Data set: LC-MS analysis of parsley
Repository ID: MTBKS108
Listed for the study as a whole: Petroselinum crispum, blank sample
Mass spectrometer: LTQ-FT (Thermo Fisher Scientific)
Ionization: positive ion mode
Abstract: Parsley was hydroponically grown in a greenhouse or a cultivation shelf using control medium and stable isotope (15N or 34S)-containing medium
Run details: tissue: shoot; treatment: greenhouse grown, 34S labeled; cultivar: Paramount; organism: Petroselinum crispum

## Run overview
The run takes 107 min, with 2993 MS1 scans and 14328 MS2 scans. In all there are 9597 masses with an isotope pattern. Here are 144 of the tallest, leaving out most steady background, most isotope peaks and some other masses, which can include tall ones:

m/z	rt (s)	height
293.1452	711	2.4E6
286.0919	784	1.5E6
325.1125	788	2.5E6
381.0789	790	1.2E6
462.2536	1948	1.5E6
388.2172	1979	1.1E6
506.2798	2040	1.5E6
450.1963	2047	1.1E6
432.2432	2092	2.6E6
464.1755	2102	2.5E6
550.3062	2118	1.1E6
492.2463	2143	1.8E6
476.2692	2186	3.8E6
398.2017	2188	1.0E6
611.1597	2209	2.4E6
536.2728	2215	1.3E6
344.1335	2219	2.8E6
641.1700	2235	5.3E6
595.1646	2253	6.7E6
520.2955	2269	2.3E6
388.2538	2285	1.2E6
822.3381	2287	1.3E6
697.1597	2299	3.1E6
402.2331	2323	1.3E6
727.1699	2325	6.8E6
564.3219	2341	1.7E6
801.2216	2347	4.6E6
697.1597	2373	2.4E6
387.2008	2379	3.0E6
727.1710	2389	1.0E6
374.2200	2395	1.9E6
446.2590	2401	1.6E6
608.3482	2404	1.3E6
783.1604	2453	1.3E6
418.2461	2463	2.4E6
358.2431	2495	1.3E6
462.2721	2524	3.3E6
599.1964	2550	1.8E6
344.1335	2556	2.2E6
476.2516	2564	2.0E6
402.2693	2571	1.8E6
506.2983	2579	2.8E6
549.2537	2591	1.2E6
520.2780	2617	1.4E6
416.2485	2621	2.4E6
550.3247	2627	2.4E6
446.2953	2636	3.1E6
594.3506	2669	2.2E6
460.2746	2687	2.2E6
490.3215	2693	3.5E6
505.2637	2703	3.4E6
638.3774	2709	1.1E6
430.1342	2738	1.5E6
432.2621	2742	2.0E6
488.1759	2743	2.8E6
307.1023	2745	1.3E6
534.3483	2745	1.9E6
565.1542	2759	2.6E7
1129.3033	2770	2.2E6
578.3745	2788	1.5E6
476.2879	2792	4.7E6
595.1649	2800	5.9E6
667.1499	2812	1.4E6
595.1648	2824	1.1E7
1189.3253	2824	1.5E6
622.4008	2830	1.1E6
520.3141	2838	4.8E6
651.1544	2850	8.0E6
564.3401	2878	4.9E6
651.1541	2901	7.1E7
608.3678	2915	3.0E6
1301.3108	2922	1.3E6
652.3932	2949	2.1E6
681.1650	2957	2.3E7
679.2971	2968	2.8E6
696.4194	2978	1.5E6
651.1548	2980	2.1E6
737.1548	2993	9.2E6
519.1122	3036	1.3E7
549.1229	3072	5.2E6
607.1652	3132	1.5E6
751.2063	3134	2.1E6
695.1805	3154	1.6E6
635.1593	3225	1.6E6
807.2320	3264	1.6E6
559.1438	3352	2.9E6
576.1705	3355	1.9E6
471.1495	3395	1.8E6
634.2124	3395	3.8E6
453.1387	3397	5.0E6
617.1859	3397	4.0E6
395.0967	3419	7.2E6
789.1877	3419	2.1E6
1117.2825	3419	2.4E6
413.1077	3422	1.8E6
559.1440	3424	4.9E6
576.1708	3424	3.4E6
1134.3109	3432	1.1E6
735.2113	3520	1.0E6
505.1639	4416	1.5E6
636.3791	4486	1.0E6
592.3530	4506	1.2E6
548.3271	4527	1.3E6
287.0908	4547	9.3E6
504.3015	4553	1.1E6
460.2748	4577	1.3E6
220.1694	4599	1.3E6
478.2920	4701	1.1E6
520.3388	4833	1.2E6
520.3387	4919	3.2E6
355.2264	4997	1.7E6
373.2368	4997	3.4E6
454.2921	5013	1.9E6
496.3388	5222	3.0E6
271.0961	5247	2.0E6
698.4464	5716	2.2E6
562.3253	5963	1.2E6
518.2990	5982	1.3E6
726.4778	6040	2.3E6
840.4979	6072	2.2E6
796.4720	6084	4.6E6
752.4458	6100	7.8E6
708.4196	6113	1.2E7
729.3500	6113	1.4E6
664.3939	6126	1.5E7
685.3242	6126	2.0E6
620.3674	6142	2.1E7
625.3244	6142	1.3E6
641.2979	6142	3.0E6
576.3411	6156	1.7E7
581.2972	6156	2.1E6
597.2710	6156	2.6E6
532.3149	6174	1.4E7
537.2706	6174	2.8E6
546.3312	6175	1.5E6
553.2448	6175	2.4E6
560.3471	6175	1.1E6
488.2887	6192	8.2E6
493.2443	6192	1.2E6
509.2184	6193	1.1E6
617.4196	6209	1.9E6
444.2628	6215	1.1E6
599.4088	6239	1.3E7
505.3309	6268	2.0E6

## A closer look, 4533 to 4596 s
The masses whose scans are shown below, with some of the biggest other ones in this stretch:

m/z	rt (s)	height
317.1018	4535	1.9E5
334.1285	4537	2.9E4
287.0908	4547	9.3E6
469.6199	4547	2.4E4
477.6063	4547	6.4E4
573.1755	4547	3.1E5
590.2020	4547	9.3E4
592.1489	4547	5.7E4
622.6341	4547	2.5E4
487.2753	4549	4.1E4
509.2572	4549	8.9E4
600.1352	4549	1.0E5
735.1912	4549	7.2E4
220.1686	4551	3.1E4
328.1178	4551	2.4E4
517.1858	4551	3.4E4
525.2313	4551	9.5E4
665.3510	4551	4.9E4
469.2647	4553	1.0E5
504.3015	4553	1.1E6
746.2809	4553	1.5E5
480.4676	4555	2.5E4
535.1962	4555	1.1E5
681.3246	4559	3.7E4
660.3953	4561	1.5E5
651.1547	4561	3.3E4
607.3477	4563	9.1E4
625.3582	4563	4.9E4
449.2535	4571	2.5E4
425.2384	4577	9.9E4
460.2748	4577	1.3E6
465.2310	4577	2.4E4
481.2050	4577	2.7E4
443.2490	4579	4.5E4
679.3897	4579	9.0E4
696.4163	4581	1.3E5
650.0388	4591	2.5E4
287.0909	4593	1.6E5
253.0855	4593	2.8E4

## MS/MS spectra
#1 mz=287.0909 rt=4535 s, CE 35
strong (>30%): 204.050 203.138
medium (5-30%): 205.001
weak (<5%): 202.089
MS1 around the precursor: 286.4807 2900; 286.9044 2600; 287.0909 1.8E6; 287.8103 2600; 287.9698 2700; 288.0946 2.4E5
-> The ion is C16H15O5+. A better scan would help confirm this. Much of the strong signal is not assigned to this ion.

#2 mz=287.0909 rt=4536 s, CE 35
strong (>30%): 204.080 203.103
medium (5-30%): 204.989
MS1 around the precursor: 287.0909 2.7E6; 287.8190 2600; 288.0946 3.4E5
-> The ion is C16H15O5+. A better scan would help confirm this. Much of the strong signal is not assigned to this ion.

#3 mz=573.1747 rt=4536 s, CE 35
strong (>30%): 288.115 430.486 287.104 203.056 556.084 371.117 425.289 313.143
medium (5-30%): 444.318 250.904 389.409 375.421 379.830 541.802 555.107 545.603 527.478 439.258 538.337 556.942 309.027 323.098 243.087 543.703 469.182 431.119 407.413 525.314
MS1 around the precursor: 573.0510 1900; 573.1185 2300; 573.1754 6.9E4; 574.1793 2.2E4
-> The ion is C32H29O10+. This ion alone may not settle the call. Much of the strong signal is not assigned to this ion.

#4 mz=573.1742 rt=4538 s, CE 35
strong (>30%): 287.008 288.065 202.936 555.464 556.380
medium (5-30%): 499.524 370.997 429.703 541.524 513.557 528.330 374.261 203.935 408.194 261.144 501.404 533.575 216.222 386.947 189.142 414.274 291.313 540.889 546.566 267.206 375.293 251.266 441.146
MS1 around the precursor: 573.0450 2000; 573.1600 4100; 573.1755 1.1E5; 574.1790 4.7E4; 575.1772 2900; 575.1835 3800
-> The ion is C32H29O10+. This ion alone may not settle the call. Much of the strong signal is not assigned to this ion.

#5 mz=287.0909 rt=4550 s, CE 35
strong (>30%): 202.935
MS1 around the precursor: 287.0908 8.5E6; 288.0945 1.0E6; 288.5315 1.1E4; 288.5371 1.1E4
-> The ion is C16H15O5+. A better scan would help confirm this. Much of the strong signal is not assigned to this ion.

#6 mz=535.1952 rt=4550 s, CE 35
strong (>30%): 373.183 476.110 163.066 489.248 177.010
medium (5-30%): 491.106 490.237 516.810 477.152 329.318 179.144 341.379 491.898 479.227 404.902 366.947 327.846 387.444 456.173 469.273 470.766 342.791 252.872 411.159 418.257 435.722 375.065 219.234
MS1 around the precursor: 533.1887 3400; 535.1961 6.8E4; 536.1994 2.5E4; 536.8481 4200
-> No confident match or formula.

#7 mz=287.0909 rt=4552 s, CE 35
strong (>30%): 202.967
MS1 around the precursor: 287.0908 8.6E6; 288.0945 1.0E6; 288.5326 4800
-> The ion is C16H15O5+. A better scan would help confirm this. Much of the strong signal is not assigned to this ion.

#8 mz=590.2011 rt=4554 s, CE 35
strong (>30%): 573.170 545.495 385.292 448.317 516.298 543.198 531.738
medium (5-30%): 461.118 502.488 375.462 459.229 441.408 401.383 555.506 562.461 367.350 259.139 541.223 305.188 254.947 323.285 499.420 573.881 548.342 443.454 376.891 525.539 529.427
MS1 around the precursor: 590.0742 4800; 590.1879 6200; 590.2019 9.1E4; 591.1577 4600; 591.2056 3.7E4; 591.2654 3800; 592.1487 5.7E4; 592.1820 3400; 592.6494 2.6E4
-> Best ion formula, uncertain: C32H32NO10+. This ion alone may not settle the call. Much of the strong signal is not assigned to this ion.

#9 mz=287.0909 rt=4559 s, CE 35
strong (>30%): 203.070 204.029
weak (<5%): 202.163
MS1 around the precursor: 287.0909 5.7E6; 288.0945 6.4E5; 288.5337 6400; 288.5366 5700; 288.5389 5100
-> C16H15O5+; most likely C16H14O5 as [M+H]+. No structure assigned. Likely class: Coumarins and derivatives. A better scan would help confirm this.
Candidates for C16H14O5 [M+H]+, with the chance of each:
0.29 Oxypeucedanin, CC1(C)OC1COc1c2ccoc2cc2oc(=O)ccc12
0.25 Pabulenol, C=C(C)C(O)COc1c2ccoc2cc2oc(=O)ccc12
0.46 other
Peak assignments:
203.070: C12H11O3+

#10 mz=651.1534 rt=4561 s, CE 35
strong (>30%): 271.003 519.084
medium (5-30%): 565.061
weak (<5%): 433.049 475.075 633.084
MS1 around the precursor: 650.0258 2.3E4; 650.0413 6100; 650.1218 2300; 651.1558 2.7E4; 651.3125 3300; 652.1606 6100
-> Candidate ion formulas, none certain: C40H25F2N2O3S+, score 0.21.

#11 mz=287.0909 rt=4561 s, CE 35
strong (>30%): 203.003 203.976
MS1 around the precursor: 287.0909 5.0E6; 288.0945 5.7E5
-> The ion is C16H15O5+. A better scan would help confirm this. Much of the strong signal is not assigned to this ion.

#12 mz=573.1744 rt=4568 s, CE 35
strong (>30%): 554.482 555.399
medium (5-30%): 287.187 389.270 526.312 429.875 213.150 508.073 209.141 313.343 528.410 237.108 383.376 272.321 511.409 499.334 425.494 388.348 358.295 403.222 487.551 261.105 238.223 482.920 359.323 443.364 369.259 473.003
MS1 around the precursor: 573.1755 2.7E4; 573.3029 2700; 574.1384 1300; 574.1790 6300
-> Best ion formula, uncertain: C32H29O10+. This ion alone may not settle the call. Much of the strong signal is not assigned to this ion.

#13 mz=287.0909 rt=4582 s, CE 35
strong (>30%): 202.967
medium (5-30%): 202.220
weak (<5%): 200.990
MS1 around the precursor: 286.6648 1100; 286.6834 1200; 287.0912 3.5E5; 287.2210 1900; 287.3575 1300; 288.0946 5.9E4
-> The ion is C16H15O5+. A better scan would help confirm this. Much of the strong signal is not assigned to this ion.

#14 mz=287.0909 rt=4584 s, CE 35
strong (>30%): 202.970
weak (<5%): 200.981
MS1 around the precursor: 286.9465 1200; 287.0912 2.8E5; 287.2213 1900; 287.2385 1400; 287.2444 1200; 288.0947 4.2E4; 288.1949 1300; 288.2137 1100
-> The ion is C16H15O5+. A better scan would help confirm this. Much of the strong signal is not assigned to this ion.

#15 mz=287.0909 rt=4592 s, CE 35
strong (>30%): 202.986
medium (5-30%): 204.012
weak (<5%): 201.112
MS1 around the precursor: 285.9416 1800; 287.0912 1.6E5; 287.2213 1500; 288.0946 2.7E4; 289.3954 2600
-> The ion is C16H15O5+. A better scan would help confirm this. Much of the strong signal is not assigned to this ion.

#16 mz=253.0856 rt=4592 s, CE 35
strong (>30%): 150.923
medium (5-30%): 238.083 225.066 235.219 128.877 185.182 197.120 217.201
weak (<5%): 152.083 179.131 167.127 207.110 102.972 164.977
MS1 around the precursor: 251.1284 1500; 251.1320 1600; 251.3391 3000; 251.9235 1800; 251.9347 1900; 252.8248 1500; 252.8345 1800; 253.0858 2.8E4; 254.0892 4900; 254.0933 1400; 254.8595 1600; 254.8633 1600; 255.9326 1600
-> The ion is C16H13O3+. A better scan would help confirm this. Much of the strong signal is not assigned to this ion.

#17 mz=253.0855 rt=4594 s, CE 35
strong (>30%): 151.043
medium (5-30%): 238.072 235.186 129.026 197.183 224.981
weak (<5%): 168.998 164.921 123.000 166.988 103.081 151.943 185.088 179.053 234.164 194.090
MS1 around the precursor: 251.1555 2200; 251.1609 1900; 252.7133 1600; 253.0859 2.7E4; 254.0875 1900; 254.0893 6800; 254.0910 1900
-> Best ion formula, uncertain: C16H13O3+. A better scan would help confirm this. Much of the strong signal is not assigned to this ion.

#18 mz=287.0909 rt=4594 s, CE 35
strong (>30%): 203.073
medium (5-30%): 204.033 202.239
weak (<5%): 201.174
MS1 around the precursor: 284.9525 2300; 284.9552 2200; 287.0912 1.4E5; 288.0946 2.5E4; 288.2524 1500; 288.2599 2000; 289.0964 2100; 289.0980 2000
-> The ion is C16H15O5+. A better scan would help confirm this. Much of the strong signal is not assigned to this ion.

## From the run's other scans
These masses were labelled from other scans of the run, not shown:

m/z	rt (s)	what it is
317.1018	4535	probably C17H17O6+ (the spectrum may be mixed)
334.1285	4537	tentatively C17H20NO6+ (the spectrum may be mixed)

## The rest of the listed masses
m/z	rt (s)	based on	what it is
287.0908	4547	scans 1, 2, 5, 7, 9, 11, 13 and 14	probably C16H14O5 [M+H]+
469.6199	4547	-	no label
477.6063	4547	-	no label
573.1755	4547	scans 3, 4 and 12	probably C32H29O10+ (the spectrum may be mixed)
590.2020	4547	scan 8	tentatively C32H32NO10+ (the spectrum may be mixed)
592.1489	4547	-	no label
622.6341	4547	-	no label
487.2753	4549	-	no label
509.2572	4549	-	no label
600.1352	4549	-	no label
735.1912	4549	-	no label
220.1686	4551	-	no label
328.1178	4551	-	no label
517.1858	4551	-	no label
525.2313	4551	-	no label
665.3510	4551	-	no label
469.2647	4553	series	probably a PEG-type polymer or detergent, one of a series 44.026 Da apart in neutral mass
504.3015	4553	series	probably a PEG-type polymer or detergent, one of a series 44.026 Da apart in neutral mass
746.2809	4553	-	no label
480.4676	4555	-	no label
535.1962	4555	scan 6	no label
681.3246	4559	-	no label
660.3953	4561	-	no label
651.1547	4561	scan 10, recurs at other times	no label (perhaps background, or a peak's tail)
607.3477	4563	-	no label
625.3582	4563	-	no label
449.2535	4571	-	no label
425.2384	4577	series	probably a PEG-type polymer or detergent, one of a series 44.026 Da apart in neutral mass
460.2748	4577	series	probably a PEG-type polymer or detergent, one of a series 44.026 Da apart in neutral mass
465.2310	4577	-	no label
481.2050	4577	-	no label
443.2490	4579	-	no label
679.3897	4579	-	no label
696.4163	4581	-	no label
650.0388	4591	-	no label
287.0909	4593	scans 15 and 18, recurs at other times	probably C16H15O5+ (the spectrum may be mixed) (perhaps background, or a peak's tail)
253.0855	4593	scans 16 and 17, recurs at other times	probably C16H13O3+ (the spectrum may be mixed) (perhaps background, or a peak's tail)